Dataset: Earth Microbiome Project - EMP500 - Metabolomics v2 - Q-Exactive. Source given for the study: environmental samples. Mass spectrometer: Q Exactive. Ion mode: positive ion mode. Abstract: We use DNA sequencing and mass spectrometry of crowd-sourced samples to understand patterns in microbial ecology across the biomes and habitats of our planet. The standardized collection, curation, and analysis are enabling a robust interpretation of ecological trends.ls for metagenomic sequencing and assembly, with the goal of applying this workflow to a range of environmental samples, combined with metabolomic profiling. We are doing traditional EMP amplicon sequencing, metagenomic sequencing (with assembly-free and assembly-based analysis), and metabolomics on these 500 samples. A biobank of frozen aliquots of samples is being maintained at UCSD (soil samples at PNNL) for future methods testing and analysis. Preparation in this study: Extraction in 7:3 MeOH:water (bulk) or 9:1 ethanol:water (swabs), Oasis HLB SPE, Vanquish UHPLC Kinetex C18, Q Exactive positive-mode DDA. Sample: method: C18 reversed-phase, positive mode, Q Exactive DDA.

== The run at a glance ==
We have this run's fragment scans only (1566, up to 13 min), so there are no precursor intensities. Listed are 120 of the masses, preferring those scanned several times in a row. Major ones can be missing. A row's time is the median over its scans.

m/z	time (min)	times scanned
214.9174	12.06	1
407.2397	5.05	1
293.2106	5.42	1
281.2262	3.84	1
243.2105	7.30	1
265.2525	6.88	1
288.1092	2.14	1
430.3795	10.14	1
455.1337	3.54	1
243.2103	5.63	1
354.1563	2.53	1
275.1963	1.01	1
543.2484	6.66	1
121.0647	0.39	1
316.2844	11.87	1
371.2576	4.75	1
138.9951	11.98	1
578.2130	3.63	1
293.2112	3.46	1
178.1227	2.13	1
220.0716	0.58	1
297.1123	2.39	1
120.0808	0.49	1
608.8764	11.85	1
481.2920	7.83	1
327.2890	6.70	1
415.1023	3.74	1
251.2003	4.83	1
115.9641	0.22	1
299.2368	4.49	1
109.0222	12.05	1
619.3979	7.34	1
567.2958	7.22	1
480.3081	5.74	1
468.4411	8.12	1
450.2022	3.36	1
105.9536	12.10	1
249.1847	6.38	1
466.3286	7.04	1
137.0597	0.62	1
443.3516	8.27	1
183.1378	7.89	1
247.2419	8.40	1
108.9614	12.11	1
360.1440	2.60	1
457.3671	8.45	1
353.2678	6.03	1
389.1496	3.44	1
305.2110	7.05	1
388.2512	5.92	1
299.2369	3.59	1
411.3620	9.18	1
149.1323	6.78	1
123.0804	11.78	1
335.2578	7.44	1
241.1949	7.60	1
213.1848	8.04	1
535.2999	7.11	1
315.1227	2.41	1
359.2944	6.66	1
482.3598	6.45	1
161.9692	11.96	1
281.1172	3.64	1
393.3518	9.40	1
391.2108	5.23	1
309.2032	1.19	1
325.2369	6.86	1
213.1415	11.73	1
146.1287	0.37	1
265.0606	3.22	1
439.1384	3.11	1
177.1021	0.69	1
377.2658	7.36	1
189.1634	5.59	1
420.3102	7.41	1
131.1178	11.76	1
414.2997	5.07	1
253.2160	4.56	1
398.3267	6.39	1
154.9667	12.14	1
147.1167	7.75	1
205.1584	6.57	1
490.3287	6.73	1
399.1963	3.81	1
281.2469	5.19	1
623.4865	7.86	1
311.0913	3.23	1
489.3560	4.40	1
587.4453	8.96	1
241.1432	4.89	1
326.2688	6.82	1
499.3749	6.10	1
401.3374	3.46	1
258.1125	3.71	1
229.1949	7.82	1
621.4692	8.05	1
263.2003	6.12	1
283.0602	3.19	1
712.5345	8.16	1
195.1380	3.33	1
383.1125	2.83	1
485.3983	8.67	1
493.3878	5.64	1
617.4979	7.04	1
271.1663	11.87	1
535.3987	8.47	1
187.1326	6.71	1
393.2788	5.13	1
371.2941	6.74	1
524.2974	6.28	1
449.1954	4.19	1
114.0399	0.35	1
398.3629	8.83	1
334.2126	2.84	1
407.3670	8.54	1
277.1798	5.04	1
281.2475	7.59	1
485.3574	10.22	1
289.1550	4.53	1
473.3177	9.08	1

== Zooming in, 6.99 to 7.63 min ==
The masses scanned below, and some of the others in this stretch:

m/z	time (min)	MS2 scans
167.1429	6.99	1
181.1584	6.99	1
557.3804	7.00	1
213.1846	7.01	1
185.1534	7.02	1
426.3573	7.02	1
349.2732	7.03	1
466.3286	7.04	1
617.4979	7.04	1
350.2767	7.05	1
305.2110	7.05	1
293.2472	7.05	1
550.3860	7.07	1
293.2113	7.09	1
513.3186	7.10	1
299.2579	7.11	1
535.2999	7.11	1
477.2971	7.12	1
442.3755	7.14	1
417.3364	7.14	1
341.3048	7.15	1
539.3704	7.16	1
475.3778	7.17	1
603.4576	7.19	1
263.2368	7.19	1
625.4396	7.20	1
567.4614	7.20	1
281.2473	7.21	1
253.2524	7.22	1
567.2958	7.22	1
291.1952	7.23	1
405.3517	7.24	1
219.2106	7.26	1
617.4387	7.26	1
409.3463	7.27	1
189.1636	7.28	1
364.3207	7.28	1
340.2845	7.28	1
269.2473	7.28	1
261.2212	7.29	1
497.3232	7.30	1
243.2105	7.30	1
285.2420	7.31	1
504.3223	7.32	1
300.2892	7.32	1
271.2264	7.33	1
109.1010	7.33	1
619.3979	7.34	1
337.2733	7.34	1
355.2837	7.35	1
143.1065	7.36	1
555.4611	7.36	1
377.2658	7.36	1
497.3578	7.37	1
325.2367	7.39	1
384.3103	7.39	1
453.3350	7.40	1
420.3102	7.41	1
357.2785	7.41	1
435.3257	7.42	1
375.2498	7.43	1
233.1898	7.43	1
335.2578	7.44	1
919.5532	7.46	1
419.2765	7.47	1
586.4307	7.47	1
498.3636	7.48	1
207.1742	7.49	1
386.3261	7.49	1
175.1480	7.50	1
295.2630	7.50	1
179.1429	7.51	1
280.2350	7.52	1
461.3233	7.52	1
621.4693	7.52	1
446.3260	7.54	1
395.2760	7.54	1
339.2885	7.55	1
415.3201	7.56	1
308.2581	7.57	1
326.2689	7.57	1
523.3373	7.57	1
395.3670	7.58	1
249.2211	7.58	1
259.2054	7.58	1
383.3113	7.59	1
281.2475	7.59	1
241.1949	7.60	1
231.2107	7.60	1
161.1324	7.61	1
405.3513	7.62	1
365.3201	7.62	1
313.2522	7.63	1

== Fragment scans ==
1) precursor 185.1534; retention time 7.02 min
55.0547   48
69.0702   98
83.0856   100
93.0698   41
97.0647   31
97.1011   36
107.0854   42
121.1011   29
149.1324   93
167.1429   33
Mass differences fit H2O to 167.1429. Likely delta-Undecalactone, CCCCCCC1CCCC(=O)O1 or a close isomer (C11H20O2, [M+H]+).
Possible structures (probability):
delta-Undecalactone, CCCCCCC1CCCC(=O)O1 as [M+H]+ 25%
11-hydroxyundecanoic acid, O=C(O)CCCCCCCCCCO as [M+H-H2O]+ 6%
CCCCCCC1(C)CCC(=O)O1 as [M+H]+ 4%
other 65%

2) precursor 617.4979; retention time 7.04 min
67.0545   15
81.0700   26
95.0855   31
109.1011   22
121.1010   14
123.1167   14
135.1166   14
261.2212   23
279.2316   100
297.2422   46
Small ions: 109.1011 C8H13+, 95.0855 C7H11+, 81.0700 C6H9+, 67.0545 C5H7+. Tentative formulas, best first: C35H69O8+, score 0.89. Top candidate: [M+H]+ of C35H68O8. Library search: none.

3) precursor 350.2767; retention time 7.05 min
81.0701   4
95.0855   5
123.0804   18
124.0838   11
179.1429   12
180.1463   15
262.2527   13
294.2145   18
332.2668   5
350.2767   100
Mass differences fit H2O to 332.2668, C4H8 to 294.2145. Likely formula C22H36O3 ([M+H]+, ion C22H37O3+). What was isolated is the M+1 isotope of that ion.

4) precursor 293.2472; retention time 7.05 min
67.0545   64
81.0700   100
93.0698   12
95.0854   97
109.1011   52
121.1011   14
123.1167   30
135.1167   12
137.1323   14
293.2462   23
A weak lead: FA 18:3 methyl ester, C19H32O2, [M+H]+.

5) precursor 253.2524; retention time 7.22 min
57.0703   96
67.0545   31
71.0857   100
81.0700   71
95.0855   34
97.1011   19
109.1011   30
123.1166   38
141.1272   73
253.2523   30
Ion formula C17H33O+; adduct and structure open. Class: Fatty Acyls.

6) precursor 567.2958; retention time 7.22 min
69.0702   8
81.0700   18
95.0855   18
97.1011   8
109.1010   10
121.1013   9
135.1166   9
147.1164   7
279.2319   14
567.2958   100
Small ions: 109.1010 C8H13+, 97.1011 C7H13+, 95.0855 C7H11+, 81.0700 C6H9+, 69.0702 C5H9+. Tentative formulas, best first: C33H43O8+, score 0.45. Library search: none.

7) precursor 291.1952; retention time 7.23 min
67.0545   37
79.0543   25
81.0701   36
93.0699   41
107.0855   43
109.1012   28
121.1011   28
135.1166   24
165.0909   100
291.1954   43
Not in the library, but it fragments like FA 18:4 offset by +13.9793 = +O -H2. 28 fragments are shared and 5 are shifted. That gives C18H26O3 ([M+H]+). Suggests CH2 oxidized to a carbonyl. The link is tentative.

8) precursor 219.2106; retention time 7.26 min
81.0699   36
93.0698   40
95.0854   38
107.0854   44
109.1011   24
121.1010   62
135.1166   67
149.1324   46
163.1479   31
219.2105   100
Ion formula C16H27+; adduct and structure open.

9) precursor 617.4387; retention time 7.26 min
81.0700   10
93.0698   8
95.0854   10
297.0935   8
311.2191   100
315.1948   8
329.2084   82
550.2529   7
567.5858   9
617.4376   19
Small ions: 95.0854 C7H11+, 93.0698 C7H9+, 81.0700 C6H9+. Tentative formulas, best first: C35H62NaO7+, score 0.36. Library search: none.

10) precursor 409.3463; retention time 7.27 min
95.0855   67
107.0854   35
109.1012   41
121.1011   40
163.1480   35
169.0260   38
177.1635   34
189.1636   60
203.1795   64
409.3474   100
Assigned product ions: 203.1795 C15H23+, 189.1636 C14H21+, 163.1480 C12H19+, 109.1012 C8H13+, 107.0854 C8H11+, 95.0855 C7H11+. Ion formula C29H45O+; adduct and structure open.

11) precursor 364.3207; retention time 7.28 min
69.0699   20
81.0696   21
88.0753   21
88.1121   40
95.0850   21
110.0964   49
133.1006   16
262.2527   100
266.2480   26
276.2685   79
A weak lead: Cer 23:2;O2, C23H43NO3, [M+H-H2O]+.

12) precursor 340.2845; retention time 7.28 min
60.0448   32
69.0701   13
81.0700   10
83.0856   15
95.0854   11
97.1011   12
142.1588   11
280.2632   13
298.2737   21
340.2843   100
Peaks explained: 298.2737 C18H36NO2+, 60.0448 C2H6NO+. Likely formula C20H37NO3 ([M+H]+, ion C20H38NO3+).

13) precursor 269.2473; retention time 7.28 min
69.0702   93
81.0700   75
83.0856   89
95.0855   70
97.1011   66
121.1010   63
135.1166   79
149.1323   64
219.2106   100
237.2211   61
Ion formula C17H33O2+; adduct and structure open. Class: Fatty Acyls.
Possible structures for C17H34O3 [M+H-H2O]+ (probability):
methyl 7-hydroxyhexadecanoate, CCCCCCCCCC(O)CCCCCC(=O)OC 7%
methyl 10-hydroxyhexadecanoate, CCCCCCC(O)CCCCCCCCC(=O)OC 7%
methyl 8-hydroxyhexadecanoate, CCCCCCCCC(O)CCCCCCC(=O)OC 6%
methyl 6-hydroxyhexadecanoate, CCCCCCCCCCC(O)CCCCC(=O)OC 5%
methyl 9-hydroxyhexadecanoate, CCCCCCCC(O)CCCCCCCC(=O)OC 3%
other 72%

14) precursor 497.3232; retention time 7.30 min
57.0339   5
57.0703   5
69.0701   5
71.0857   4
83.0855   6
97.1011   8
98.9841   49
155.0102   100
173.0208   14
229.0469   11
Lipid LPG O-18:1 (C24H49O8P, [M+H]+); chains and positions are not fixed.

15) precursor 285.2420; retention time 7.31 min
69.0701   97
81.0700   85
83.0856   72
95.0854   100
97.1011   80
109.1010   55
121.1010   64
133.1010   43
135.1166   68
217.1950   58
Ion formula C17H33O3+; adduct and structure open. Class: Fatty Acyls.

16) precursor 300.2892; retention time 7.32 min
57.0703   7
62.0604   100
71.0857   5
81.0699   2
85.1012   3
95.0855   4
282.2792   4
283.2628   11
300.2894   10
C18H37NO2, seen as [M+H]+. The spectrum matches Palmitoylethanolamide, CCCCCCCCCCCCCCCC(=O)NCCO (MSI level 2). The spectrum does not place double bonds or branches. Class: Organic acids and derivatives > Carboximidic acids and derivatives.

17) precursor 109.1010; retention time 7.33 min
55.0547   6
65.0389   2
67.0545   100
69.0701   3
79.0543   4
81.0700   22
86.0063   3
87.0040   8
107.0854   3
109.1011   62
Ion formula C8H13+; adduct and structure open.

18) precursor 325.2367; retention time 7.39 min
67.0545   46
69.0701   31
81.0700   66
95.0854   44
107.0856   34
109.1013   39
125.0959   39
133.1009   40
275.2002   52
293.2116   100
Likely formula C19H32O4 ([M+H]+, ion C19H33O4+).

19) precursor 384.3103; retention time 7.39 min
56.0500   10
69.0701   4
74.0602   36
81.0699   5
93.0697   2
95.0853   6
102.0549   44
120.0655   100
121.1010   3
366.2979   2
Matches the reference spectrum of FA 18:1 amide of threonine: C22H41NO4, ion [M+H]+. The isomer FA 18:1 amide of homoserine fits about as well. (N-acyl amide)

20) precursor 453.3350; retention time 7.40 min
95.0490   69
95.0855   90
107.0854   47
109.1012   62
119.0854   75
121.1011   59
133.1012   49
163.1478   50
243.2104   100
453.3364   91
Ion formula C30H45O3+; adduct and structure open. Class: Prenol lipids.

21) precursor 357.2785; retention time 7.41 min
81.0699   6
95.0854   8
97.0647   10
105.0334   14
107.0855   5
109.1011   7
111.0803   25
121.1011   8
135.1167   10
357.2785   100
Ion formula C24H37O2+; adduct and structure open.
Possible structures for C24H36O2 [M+H]+ (probability):
CC(=O)C1CCC2(C)C3CC=C4C(C)(C)C(=O)CCC4(C)C3CCC12C 11%
CC(=O)C1CCC2(C)C3CC=C4C(CCC(=O)C4(C)C)C3(C)CCC12C (in silico) 3%
other 86%

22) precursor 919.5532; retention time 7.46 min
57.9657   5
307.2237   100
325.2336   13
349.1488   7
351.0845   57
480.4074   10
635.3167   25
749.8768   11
Ion formula probably C52H80NaO12+.

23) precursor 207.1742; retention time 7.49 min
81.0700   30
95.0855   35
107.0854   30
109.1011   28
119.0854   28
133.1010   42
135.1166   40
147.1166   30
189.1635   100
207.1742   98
Ion formula C14H23O+; adduct and structure open.

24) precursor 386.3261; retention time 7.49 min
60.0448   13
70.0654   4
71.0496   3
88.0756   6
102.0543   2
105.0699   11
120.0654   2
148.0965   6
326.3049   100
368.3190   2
Ion formula C22H44NO4+; adduct and structure open.

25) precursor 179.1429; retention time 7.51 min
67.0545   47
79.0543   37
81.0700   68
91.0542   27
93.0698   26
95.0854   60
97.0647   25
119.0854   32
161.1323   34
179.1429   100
Assigned ions: 161.1323 C12H17+, 119.0854 C9H11+, 95.0854 C7H11+, 81.0700 C6H9+, 79.0543 C6H7+, 67.0545 C5H7+. Ion formula C12H19O+; adduct and structure open.

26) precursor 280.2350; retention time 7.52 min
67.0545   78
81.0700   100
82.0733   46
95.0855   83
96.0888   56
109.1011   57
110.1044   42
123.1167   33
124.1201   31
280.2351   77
Ion formula C18H31O2+; adduct and structure open. Class: Fatty Acyls. What was isolated is the M+1 isotope of that ion.

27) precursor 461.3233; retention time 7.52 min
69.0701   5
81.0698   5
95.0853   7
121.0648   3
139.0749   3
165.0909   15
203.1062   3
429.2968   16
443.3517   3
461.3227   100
Mass differences fit CH4O to 429.2968. Small ions: 165.0909 C10H13O2+, 121.0648 C8H9O+, 95.0853 C7H11+, 81.0698 C6H9+, 69.0701 C5H9+. Tentative formulas, best first: C26H46NaO5+, score 0.10. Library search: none.

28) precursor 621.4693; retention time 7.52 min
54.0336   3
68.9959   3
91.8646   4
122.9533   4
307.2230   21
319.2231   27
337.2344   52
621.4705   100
Assigned ions: 337.2344 C18H34NaO4+, 319.2231 C18H32NaO3+. Ion formula probably C35H66NaO7+.

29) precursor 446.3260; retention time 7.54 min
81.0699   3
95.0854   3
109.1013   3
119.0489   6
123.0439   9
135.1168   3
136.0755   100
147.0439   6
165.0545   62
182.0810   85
Fragment formulas: 182.0810 C9H12NO3+, 165.0545 C9H9O3+, 147.0439 C9H7O2+, 136.0755 C8H10NO+, 123.0439 C7H7O2+, 119.0489 C8H7O+. Ion formula C27H44NO4+; adduct and structure open. Class: Carboxylic acids and derivatives.

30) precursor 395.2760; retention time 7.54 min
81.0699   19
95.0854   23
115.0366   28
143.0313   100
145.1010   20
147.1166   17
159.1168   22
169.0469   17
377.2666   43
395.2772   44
Mass differences fit H2O to 377.2666. Ion formula probably C21H40NaO5+. This ion alone may not settle the call.

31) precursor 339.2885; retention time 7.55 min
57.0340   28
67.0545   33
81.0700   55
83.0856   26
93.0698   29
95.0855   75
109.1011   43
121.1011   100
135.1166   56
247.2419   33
Assigned product ions: 109.1011 C8H13+, 95.0855 C7H11+, 81.0700 C6H9+, 67.0545 C5H7+. Likely formula C21H40O4 ([M+H-H2O]+, ion C21H39O3+). Class: Glycerolipids.

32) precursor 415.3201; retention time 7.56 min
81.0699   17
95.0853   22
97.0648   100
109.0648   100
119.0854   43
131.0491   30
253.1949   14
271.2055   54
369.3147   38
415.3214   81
Mass differences fit CH2O2 to 369.3147. [M+H]+ of C27H42O3; a weak lead is Delta4-dafachronate, CC(CCCC(C)C1CCC2C3CCC4=CC(=O)CCC4(C)C3CCC12C)C(=O)O or something close to it. Class: Steroids and steroid derivatives.
Possible structures for C27H42O3 [M+H]+ (probability):
Delta4-dafachronate, CC(CCCC(C)C1CCC2C3CCC4=CC(=O)CCC4(C)C3CCC12C)C(=O)O 35%
CC(C)CCCC(C(=O)O)C1CCC2C3CCC4=CC(=O)CCC4(C)C3CCC12C (in silico) 5%
other 60%

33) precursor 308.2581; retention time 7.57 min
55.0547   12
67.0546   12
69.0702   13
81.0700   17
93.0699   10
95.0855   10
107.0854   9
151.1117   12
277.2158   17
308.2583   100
Peaks explained: 277.2158 C18H29O2+, 81.0700 C6H9+. Ion formula C19H34NO2+; adduct and structure open.

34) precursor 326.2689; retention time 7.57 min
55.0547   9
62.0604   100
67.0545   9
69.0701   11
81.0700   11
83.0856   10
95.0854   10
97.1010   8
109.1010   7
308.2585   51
Mass differences fit H2O to 308.2585. A weak lead: NAE 17:2;O, C19H35NO3, [M+H]+.

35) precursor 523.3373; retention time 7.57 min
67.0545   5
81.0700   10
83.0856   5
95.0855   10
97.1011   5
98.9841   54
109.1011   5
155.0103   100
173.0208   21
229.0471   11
Ion formula probably C26H52O8P+. Class: Glycerophospholipids.

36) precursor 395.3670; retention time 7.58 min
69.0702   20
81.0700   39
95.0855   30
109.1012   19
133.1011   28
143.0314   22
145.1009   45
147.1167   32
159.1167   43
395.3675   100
Likely formula C29H50O2 ([M+H-2H2O]+, ion C29H47+). Class: Steroids and steroid derivatives.

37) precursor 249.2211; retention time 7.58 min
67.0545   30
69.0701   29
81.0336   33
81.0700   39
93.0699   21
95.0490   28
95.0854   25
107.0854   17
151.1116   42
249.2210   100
Fragment formulas: 151.1116 C10H15O+, 81.0700 C6H9+. Ion formula C17H29O+; adduct and structure open.

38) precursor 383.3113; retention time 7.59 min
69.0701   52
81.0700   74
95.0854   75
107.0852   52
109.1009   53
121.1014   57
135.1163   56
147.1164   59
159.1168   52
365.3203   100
Small ions: 109.1009 C8H13+, 107.0852 C8H11+, 95.0854 C7H11+, 81.0700 C6H9+, 69.0701 C5H9+. No formula scored well. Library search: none.

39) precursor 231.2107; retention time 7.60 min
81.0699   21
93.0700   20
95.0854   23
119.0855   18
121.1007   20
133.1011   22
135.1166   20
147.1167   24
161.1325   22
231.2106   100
Assigned product ions: 161.1325 C12H17+, 95.0854 C7H11+. Ion formula C17H27+; adduct and structure open.

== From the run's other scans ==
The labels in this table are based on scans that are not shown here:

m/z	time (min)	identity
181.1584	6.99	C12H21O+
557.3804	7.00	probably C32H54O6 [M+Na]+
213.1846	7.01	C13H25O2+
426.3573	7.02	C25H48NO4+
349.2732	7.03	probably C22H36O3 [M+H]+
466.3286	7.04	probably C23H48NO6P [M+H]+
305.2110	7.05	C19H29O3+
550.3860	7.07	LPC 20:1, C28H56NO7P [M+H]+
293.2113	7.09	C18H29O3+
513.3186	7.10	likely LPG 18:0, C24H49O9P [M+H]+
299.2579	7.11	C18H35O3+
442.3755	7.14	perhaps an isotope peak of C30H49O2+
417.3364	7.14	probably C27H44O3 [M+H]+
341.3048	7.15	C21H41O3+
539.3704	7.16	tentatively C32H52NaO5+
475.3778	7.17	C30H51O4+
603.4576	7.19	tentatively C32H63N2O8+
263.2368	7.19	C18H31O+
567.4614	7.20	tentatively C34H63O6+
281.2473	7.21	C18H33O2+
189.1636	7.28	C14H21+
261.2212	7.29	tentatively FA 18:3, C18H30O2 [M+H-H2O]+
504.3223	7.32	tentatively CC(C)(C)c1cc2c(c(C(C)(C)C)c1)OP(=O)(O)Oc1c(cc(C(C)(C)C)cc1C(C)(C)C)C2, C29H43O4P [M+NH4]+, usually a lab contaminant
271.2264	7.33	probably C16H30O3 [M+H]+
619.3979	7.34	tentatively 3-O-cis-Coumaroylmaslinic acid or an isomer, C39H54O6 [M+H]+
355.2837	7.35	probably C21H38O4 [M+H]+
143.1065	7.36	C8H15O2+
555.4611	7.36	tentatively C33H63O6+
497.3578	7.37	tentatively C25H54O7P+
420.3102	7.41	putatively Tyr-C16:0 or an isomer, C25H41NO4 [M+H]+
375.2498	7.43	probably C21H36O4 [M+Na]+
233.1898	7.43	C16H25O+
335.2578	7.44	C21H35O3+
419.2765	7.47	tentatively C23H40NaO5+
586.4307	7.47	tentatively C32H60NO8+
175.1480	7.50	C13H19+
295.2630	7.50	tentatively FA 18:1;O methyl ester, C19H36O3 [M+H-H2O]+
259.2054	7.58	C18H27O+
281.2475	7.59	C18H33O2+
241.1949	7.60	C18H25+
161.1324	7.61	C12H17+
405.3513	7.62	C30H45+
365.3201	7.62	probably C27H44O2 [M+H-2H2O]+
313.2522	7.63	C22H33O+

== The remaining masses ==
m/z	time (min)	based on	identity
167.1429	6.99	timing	probably [M+H-H2O]+ of the molecule that gives 185.1534 (likely delta-Undecalactone or an isomer)
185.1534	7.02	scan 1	likely delta-Undecalactone or an isomer, C11H20O2 [M+H]+
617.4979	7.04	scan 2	unassigned
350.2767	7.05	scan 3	perhaps an isotope peak of C22H37O3+
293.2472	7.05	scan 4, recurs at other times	tentatively FA 18:3 methyl ester, C19H32O2 [M+H]+ (perhaps background, or a peak's tail)
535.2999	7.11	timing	probably [M+Na]+ of the molecule that gives 513.3186 (likely LPG 18:0)
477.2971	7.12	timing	probably [M+H-2H2O]+ of the molecule that gives 513.3186 (likely LPG 18:0)
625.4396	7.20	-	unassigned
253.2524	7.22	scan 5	C17H33O+
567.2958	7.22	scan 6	unassigned
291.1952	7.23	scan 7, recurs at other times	probably C18H26O3 [M+H]+ (perhaps background, or a peak's tail)
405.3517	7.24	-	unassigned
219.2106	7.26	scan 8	C16H27+
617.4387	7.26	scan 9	unassigned
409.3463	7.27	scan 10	C29H45O+
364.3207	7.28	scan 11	tentatively Cer 23:2;O2, C23H43NO3 [M+H-H2O]+
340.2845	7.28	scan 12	probably C20H37NO3 [M+H]+
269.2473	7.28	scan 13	C17H33O2+
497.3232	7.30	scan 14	LPG O-18:1, C24H49O8P [M+H]+
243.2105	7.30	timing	probably [M+H-2H2O]+ of the molecule that gives 261.2212 (tentatively FA 18:3)
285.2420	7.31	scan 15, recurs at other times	C17H33O3+ (perhaps background, or a peak's tail)
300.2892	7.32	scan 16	putatively Palmitoylethanolamide or an isomer, C18H37NO2 [M+H]+
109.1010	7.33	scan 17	C8H13+
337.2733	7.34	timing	probably [M+H-H2O]+ of the molecule that gives 355.2837 (C21H38O4)
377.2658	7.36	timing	probably [M+Na]+ of the molecule that gives 355.2837 (C21H38O4)
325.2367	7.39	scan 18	probably C19H32O4 [M+H]+
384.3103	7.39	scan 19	putatively FA 18:1 amide of threonine or an isomer, C22H41NO4 [M+H]+
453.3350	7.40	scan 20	C30H45O3+
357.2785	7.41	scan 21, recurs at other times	C24H37O2+ (perhaps background, or a peak's tail)
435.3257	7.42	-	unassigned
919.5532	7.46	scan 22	tentatively C52H80NaO12+
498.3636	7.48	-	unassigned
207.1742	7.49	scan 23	C14H23O+
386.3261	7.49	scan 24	C22H44NO4+
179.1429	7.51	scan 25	C12H19O+
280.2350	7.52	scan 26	perhaps an isotope peak of C18H31O2+
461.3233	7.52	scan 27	unassigned
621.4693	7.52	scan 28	tentatively C35H66NaO7+
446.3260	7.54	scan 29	C27H44NO4+
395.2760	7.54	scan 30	tentatively C21H40NaO5+
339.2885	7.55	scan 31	probably C21H40O4 [M+H-H2O]+
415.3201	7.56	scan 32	tentatively Delta4-dafachronate or an isomer, C27H42O3 [M+H]+
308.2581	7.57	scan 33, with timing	probably [M+H-H2O]+ of the molecule that gives 326.2689 (tentatively NAE 17:2;O)
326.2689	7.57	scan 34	tentatively NAE 17:2;O, C19H35NO3 [M+H]+
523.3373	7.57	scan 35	tentatively C26H52O8P+
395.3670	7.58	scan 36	probably C29H50O2 [M+H-2H2O]+
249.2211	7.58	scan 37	C17H29O+
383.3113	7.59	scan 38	unassigned
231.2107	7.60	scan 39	C17H27+

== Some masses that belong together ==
- At 7.02 min, 2 masses probably come from one molecule, likely delta-Undecalactone or an isomer (C11H20O2): 185.1534 [M+H]+ and 167.1429 [M+H-H2O]+.
- At 7.10 min, 3 masses probably come from one molecule, likely LPG 18:0 (C24H49O9P): 513.3186 [M+H]+, 535.2999 [M+Na]+ and 477.2971 [M+H-2H2O]+.
- At 7.29 min, 2 masses probably come from one molecule, tentatively FA 18:3 (C18H30O2): 261.2212 [M+H-H2O]+ and 243.2105 [M+H-2H2O]+.
- At 7.35 min, 3 masses probably come from one molecule, C21H38O4: 355.2837 [M+H]+, 377.2658 [M+Na]+ and 337.2733 [M+H-H2O]+.
- At 7.57 min, 2 masses probably come from one molecule, tentatively NAE 17:2;O (C19H35NO3): 326.2689 [M+H]+ and 308.2581 [M+H-H2O]+.